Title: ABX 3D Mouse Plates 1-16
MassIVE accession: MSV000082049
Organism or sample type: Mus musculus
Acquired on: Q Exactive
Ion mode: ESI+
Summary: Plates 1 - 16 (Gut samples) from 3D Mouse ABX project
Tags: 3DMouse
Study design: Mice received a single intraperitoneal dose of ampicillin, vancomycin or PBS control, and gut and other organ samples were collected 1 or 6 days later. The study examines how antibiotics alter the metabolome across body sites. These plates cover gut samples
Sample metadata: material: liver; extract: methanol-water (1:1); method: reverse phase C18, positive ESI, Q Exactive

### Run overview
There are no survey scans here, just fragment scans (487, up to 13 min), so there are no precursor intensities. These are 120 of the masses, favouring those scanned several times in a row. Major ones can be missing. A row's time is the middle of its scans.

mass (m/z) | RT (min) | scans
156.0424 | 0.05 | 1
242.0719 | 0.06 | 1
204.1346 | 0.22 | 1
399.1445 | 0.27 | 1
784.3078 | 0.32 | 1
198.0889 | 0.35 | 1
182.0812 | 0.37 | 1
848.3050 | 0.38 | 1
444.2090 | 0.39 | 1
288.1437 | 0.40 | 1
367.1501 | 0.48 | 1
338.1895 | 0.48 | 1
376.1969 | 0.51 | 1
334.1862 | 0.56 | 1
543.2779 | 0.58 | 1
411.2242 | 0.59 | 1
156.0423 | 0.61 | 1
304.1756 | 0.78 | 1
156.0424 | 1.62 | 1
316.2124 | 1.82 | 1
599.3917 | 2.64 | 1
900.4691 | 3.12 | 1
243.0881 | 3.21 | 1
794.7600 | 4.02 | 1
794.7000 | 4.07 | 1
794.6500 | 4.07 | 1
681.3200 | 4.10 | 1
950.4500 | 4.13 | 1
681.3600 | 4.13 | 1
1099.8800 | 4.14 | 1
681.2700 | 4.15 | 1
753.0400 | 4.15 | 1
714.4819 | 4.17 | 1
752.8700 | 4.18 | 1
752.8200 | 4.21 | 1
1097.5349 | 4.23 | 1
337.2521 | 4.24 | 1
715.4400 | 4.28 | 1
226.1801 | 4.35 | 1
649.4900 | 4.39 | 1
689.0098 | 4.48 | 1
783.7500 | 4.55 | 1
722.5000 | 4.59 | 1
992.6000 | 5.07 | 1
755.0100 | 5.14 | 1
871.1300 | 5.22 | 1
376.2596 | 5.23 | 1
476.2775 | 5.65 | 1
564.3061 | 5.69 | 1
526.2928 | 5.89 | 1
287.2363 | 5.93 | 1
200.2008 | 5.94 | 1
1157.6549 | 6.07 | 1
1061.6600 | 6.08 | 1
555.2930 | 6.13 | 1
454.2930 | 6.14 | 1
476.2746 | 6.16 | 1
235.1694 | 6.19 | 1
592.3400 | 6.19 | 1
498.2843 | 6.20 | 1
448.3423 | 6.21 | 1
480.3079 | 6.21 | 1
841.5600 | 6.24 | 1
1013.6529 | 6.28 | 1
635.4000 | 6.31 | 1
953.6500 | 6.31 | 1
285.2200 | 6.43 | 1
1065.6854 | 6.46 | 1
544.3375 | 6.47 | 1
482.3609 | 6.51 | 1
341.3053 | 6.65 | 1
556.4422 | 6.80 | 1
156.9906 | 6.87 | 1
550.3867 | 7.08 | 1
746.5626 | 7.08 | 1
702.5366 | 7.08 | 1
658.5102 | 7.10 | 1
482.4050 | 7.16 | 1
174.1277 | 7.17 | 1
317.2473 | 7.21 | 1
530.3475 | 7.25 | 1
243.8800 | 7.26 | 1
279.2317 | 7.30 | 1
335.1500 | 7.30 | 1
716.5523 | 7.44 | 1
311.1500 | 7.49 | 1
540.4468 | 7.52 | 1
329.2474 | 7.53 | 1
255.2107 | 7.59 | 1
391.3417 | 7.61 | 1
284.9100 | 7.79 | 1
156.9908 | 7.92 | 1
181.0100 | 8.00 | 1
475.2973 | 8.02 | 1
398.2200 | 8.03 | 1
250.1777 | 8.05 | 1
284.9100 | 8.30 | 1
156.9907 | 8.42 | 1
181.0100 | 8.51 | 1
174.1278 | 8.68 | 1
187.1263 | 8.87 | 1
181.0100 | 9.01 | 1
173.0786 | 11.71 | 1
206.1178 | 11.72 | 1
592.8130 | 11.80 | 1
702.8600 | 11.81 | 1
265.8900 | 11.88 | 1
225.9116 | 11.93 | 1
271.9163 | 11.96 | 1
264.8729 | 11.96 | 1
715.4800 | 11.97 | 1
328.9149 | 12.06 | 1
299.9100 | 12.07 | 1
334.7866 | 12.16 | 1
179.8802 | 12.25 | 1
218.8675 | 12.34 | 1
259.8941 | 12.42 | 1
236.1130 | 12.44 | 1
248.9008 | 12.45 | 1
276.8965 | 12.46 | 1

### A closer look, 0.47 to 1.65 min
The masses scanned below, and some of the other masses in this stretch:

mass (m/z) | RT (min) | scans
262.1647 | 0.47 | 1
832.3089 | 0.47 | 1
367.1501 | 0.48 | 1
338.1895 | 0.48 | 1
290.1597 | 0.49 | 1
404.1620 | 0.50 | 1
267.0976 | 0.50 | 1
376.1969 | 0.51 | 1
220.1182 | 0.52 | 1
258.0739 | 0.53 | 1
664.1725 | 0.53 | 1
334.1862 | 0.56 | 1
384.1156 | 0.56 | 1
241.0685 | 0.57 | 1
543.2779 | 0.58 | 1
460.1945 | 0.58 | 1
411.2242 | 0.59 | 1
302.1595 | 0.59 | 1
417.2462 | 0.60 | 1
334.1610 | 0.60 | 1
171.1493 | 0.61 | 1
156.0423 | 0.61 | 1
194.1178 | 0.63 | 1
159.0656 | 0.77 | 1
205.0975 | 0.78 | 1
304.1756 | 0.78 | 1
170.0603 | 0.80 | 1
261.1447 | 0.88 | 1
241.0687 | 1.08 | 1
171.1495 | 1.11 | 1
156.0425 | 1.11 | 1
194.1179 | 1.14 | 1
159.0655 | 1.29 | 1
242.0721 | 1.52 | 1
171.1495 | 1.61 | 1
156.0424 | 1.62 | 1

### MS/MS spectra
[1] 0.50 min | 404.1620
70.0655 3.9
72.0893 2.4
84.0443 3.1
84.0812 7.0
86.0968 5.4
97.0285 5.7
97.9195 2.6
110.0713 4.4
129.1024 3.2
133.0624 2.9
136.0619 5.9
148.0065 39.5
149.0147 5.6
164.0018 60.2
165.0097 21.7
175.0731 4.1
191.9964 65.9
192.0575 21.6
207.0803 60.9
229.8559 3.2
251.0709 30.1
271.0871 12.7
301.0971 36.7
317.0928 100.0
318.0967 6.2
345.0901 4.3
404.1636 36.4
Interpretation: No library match. No formula scored well. Fragments with one fitting formula: 136.0619 C5H6N5+, 97.0285 C5H5O2+, 86.0968 C5H12N+, 84.0812 C5H10N+.

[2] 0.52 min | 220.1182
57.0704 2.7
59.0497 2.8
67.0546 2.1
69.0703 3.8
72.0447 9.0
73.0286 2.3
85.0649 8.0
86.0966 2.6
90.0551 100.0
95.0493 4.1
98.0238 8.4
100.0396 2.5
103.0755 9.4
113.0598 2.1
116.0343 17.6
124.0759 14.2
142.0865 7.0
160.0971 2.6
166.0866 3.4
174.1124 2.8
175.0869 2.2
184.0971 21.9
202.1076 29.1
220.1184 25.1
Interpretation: pantothenic acid, C9H17NO5, [M+H]+, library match (level 2). SMILES C(C)(C)(CO)C(O)C(=O)NCCC(=O)O.
Peak formulas, by exact mass: 220.1184 = C9H18NO5+ (precursor); 202.1076 = C9H16NO4+ loss of H2O; 184.0971 = C9H14NO3+ loss of 2 H2O; 174.1124 = C8H16NO3+ loss of CH2O2; 166.0866 = C9H12NO2+ loss of 3 H2O; 160.0971 = C7H14NO3+ loss of C2H4O2; 142.0865 = C7H12NO2+ loss of C2H6O3; 124.0759 = C7H10NO+; 116.0343 = C4H6NO3+; 113.0598 = C6H9O2+; 103.0755 = C5H11O2+; 100.0396 = C4H6NO2+; 98.0238 = C4H4NO2+; 95.0493 = C6H7O+; 90.0551 = C3H8NO2+; 86.0966 = C5H12N+; 85.0649 = C5H9O+; 73.0286 = C3H5O2+; 72.0447 = C3H6NO+; 69.0703 = C5H9+; 67.0546 = C5H7+; 59.0497 = C3H7O+; 57.0704 = C4H9+

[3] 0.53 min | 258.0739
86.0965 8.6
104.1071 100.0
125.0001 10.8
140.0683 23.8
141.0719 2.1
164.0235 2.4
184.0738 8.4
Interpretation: Comes out with scan 2, and the two masses fit one molecule, C9H17NO5, as [M+H]+ there and [M+K]+ here. [M+K]+ of C9H17NO5, probably pantothenic acid, CC(C)(CO)C(O)C(=O)NCCC(=O)O. This ion alone may not settle the call. (p = 0.74).
Peak formulas, by exact mass: 125.0001 = C4H6KO2+; 104.1071 = C5H14NO+; 86.0965 = C5H12N+

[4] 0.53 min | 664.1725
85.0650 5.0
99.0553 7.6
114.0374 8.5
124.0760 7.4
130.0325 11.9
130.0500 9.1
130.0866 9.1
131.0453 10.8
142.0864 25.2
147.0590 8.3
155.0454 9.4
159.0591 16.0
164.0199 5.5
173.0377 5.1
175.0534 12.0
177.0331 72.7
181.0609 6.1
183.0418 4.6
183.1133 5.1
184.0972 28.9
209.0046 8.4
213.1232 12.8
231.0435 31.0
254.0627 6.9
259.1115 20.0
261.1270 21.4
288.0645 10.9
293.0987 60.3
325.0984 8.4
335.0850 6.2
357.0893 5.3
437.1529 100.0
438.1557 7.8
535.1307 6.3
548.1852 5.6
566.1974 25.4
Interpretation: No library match. No formula scored well. Precursor loses H3PO4 to 566.1974. Fragments with one fitting formula: 155.0454 C6H7N2O3+, 142.0864 C7H12NO2+, 130.0866 C6H12NO2+, 130.0500 C5H8NO3+, 124.0760 C7H10NO+, 99.0553 C4H7N2O+, 85.0650 C5H9O+.

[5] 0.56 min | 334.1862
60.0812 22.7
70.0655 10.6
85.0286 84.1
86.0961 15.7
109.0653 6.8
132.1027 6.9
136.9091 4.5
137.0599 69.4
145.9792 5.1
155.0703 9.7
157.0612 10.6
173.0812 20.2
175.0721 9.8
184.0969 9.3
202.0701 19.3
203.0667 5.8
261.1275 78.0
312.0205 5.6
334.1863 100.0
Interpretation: Probably CAR 8:1;O3, C15H27NO7, as [M+H]+. A better scan would help confirm this. (p = 0.76).
Peak formulas, by exact mass: 334.1863 = C15H28NO7+ (precursor); 184.0969 = C9H14NO3+; 173.0812 = C8H13O4+; 155.0703 = C8H11O3+; 137.0599 = C8H9O2+; 132.1027 = C6H14NO2+; 109.0653 = C7H9O+; 86.0961 = C5H12N+; 85.0286 = C4H5O2+; 70.0655 = C4H8N+; 60.0812 = C3H10N+

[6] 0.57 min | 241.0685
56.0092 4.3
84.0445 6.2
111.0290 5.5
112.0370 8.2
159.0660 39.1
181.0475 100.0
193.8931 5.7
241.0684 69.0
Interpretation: [M+Na]+ of C9H14O6, probably triacetin, CC(=O)OCC(COC(C)=O)OC(C)=O. (p = 0.84).
Structure candidates for C9H14O6 [M+Na]+, most likely first: triacetin, CC(=O)OCC(COC(C)=O)OC(C)=O, p=84%; not listed, p=16%
Peak formulas, by exact mass: 241.0684 = C9H14NaO6+ (precursor); 181.0475 = C7H10NaO4+ loss of C2H4O2; 159.0660 = C7H11O4+ loss of C2H3NaO2; 111.0290 = C2H7O5+

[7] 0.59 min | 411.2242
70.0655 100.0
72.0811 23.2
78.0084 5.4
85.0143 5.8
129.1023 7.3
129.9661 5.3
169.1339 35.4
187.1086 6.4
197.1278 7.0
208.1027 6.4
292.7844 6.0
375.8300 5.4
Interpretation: Best ion formula, uncertain: C19H31N4O6+. (p = 0.89).
Peak formulas, by exact mass: 197.1278 = C10H17N2O2+; 187.1086 = C8H15N2O3+; 169.1339 = C9H17N2O+; 129.1023 = C6H13N2O+; 78.0084 = C3N3+; 72.0811 = C4H10N+; 70.0655 = C4H8N+

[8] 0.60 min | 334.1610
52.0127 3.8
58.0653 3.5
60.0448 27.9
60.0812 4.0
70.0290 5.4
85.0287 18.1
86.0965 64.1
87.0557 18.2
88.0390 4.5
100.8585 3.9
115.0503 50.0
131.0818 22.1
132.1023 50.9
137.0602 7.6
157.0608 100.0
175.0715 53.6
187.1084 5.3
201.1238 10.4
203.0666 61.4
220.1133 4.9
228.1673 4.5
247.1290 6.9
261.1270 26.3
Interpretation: [M+H]+ of C13H23N3O7; a weak lead is Ser-Asp-Leu, CC(C)CC(NC(=O)C(CC(=O)O)NC(=O)C(N)CO)C(=O)O or something close to it. (p = 0.51).
Structure candidates for C13H23N3O7 [M+H]+, most likely first: Ser-Asp-Leu, CC(C)CC(NC(=O)C(CC(=O)O)NC(=O)C(N)CO)C(=O)O, p=23%; Ser-Asp-Ile, CCC(C)C(NC(=O)C(CC(=O)O)NC(=O)C(N)CO)C(=O)O, p=8%; not listed, p=69%
Peak formulas, by exact mass: 247.1290 = C10H19N2O5+ loss of C3H5NO2; 203.0666 = C7H11N2O5+; 201.1238 = C9H17N2O3+; 187.1084 = C8H15N2O3+; 175.0715 = C6H11N2O4+; 157.0608 = C6H9N2O3+; 137.0602 = C8H9O2+; 132.1023 = C6H14NO2+; 131.0818 = C5H11N2O2+; 115.0503 = C4H7N2O2+; 88.0390 = C3H6NO2+; 87.0557 = C3H7N2O+; 86.0965 = C5H12N+; 85.0287 = C4H5O2+; 70.0290 = C3H4NO+; 60.0448 = C2H6NO+

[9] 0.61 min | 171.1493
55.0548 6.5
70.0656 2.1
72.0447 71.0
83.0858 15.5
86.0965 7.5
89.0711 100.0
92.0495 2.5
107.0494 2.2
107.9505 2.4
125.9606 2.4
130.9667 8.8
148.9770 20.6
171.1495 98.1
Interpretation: Likely formula C9H18N2O ([M+H]+, ion C9H19N2O+). (p = 0.89).
Structure candidates for C9H18N2O [M+H]+, most likely first: 3-Cyclohexyl-1,1-dimethylurea, CN(C)C(=O)NC1CCCCC1, p=28%; not listed, p=72%
Peak formulas, by exact mass: 171.1495 = C9H19N2O+ (precursor); 89.0711 = C3H9N2O+ loss of C6H10; 86.0965 = C5H12N+ loss of C4H7NO; 83.0858 = C6H11+ loss of C3H8N2O; 72.0447 = C3H6NO+ loss of C6H13N; 55.0548 = C4H7+

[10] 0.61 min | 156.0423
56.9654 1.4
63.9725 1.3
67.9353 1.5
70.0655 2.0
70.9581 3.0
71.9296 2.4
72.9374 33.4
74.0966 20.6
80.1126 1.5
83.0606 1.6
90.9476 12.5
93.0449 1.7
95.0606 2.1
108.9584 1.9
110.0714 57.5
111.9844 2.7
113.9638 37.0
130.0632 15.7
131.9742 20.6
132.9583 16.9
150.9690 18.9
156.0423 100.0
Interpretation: Likely inorganic or metal-containing ion. A better scan would help confirm this. (p = 0.78)

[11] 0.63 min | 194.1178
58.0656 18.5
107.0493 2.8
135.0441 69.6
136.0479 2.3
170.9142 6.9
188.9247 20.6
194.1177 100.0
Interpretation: [M]+ of C11H16NO2; a weak lead is (4-carboxyphenyl)methyl-trimethylazanium, C[N+](C)(C)Cc1ccc(C(=O)O)cc1 or something close to it. (p = 0.52).
Structure candidates for C11H16NO2 [M]+, most likely first: (4-carboxyphenyl)methyl-trimethylazanium, C[N+](C)(C)Cc1ccc(C(=O)O)cc1, p=43%; (3-carboxyphenyl)methyl-trimethylazanium, C[N+](C)(C)Cc1cccc(C(=O)O)c1, p=3%; not listed, p=54%
Peak formulas, by exact mass: 194.1177 = C11H16NO2+ (precursor); 135.0441 = C8H7O2+ loss of C3H9N; 107.0493 = C7H7O+ loss of C4H9NO; 58.0656 = C3H8N+

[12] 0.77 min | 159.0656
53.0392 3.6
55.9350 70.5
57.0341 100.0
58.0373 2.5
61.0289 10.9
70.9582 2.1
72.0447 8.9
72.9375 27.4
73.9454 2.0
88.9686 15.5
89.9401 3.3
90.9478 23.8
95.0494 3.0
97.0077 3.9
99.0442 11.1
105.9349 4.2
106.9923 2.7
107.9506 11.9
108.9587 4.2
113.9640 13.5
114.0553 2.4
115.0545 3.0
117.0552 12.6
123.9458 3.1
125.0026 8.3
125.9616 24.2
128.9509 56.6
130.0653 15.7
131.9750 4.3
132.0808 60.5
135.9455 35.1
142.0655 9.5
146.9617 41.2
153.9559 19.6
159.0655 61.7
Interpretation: Best ion formula, uncertain: C7H11O4+. Much of the strong signal is not assigned to this ion.

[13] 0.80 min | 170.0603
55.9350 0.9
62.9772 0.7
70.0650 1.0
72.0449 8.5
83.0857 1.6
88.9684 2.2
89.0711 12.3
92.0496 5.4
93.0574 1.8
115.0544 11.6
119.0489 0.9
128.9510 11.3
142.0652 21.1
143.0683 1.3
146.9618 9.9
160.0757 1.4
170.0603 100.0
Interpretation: Tentatively Indoleacrylic acid, O=C(O)C=Cc1c[nH]c2ccccc12 (C11H9NO2, [M+H-H2O]+).

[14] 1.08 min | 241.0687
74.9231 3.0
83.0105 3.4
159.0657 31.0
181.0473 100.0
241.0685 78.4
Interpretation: Tentatively triacetin, CC(=O)OCC(COC(C)=O)OC(C)=O (C9H14O6, [M+Na]+). (p = 0.69). Likely class: Glycerolipids.
Structure candidates for C9H14O6 [M+Na]+, most likely first: triacetin, CC(=O)OCC(COC(C)=O)OC(C)=O, p=69%; not listed, p=31%
Peak formulas, by exact mass: 241.0685 = C9H14NaO6+ (precursor); 181.0473 = C7H10NaO4+ loss of C2H4O2; 159.0657 = C7H11O4+ loss of C2H3NaO2

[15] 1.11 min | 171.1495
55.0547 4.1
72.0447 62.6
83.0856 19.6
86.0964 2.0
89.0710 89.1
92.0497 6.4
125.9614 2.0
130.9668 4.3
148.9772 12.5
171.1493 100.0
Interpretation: Likely formula C9H18N2O ([M+H]+, ion C9H19N2O+). (p = 0.89).
Structure candidates for C9H18N2O [M+H]+, most likely first: 3-Cyclohexyl-1,1-dimethylurea, CN(C)C(=O)NC1CCCCC1, p=28%; not listed, p=72%
Peak formulas, by exact mass: 171.1493 = C9H19N2O+ (precursor); 92.0497 = C6H6N+; 89.0710 = C3H9N2O+ loss of C6H10; 83.0856 = C6H11+ loss of C3H8N2O; 72.0447 = C3H6NO+ loss of C6H13N; 55.0547 = C4H7+

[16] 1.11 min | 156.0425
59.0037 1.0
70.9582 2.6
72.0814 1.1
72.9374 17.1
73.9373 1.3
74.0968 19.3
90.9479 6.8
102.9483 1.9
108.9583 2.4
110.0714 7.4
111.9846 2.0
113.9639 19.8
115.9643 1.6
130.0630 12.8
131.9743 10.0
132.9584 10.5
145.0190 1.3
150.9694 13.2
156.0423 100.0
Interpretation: Likely inorganic or metal-containing ion. A better scan would help confirm this. (p = 0.74)

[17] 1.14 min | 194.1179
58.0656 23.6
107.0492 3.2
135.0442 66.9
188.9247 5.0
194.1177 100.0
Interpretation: Tentatively (4-carboxyphenyl)methyl-trimethylazanium, C[N+](C)(C)Cc1ccc(C(=O)O)cc1 (C11H16NO2, [M]+). (p = 0.58).
Structure candidates for C11H16NO2 [M]+, most likely first: (4-carboxyphenyl)methyl-trimethylazanium, C[N+](C)(C)Cc1ccc(C(=O)O)cc1, p=58%; (3-carboxyphenyl)methyl-trimethylazanium, C[N+](C)(C)Cc1cccc(C(=O)O)c1, p=6%; not listed, p=36%
Peak formulas, by exact mass: 194.1177 = C11H16NO2+ (precursor); 135.0442 = C8H7O2+ loss of C3H9N; 107.0492 = C7H7O+ loss of C4H9NO; 58.0656 = C3H8N+

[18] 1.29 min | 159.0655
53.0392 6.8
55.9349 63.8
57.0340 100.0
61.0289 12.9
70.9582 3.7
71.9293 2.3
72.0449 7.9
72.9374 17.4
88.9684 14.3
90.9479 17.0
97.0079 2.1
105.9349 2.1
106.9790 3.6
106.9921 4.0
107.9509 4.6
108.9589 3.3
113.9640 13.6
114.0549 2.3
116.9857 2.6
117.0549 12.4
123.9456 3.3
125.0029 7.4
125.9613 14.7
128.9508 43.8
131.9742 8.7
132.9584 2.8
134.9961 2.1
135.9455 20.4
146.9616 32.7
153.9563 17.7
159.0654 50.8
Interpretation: Best ion formula, uncertain: C7H11O4+.

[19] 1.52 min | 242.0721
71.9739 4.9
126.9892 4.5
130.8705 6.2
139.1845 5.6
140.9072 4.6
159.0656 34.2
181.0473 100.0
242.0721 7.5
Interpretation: [M+Na]+ of C9H14O6; a weak lead is triacetin, CC(=O)OCC(COC(C)=O)OC(C)=O or something close to it. The selected precursor is its M+1 isotope peak. (p = 0.62)

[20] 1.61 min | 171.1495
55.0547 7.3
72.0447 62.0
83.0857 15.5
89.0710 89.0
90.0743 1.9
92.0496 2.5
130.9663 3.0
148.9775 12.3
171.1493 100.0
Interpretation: Likely formula C9H18N2O ([M+H]+, ion C9H19N2O+). (p = 0.90).
Structure candidates for C9H18N2O [M+H]+, most likely first: 3-Cyclohexyl-1,1-dimethylurea, CN(C)C(=O)NC1CCCCC1, p=28%; not listed, p=72%
Peak formulas, by exact mass: 171.1493 = C9H19N2O+ (precursor); 89.0710 = C3H9N2O+ loss of C6H10; 83.0857 = C6H11+ loss of C3H8N2O; 72.0447 = C3H6NO+ loss of C6H13N; 55.0547 = C4H7+

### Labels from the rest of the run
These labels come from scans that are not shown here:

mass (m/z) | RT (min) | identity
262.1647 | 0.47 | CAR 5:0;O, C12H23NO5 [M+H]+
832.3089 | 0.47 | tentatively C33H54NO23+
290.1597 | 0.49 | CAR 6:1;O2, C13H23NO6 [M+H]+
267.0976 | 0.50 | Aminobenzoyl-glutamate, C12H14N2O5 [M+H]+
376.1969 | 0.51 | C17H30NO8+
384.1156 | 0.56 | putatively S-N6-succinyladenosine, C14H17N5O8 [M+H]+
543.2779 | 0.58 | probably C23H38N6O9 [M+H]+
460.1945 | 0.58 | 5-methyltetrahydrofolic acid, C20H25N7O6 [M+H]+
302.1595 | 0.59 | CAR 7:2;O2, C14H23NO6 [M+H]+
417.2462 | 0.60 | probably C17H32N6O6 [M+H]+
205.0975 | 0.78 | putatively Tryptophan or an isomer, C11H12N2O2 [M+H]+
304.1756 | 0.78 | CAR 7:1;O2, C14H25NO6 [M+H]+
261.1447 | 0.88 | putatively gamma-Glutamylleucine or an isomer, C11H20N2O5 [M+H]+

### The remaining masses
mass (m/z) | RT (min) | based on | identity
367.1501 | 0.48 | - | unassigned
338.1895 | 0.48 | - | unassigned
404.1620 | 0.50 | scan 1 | unassigned
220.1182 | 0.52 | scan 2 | putatively pantothenic acid, C9H17NO5 [M+H]+
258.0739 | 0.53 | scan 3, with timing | probably [M+K]+ of the molecule that gives 220.1182 (putatively pantothenic acid)
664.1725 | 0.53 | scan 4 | unassigned
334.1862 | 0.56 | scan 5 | likely CAR 8:1;O3, C15H27NO7 [M+H]+
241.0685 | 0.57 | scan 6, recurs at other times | likely triacetin, C9H14O6 [M+Na]+ (perhaps background, or a peak's tail)
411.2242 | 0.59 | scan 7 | tentatively C19H31N4O6+
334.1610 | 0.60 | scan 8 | tentatively Ser-Asp-Leu or an isomer, C13H23N3O7 [M+H]+
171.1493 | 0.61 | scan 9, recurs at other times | probably C9H18N2O [M+H]+ (perhaps background, or a peak's tail)
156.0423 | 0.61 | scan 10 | probably an inorganic or metal-containing ion
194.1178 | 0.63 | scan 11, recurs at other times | tentatively (4-carboxyphenyl)methyl-trimethylazanium or an isomer, C11H16NO2 [M]+, usually a lab contaminant (perhaps background, or a peak's tail)
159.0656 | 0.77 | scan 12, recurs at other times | tentatively C7H11O4+ (the spectrum may be mixed) (perhaps background, or a peak's tail)
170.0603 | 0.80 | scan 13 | tentatively Indoleacrylic acid, C11H9NO2 [M+H-H2O]+
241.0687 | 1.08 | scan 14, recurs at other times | tentatively triacetin, C9H14O6 [M+Na]+ (perhaps background, or a peak's tail)
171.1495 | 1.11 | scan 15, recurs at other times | probably C9H18N2O [M+H]+ (perhaps background, or a peak's tail)
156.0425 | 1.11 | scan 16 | probably an inorganic or metal-containing ion
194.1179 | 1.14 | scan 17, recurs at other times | tentatively (4-carboxyphenyl)methyl-trimethylazanium, C11H16NO2 [M]+, usually a lab contaminant (perhaps background, or a peak's tail)
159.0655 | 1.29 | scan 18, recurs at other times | tentatively C7H11O4+ (perhaps background, or a peak's tail)
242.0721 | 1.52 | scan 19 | perhaps an isotope peak of C9H14NaO6+
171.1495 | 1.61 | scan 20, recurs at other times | probably C9H18N2O [M+H]+ (perhaps background, or a peak's tail)
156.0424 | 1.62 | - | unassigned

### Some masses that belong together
- At 0.52 min, 2 masses probably come from one molecule, putatively pantothenic acid (C9H17NO5): 220.1182 [M+H]+ and 258.0739 [M+K]+.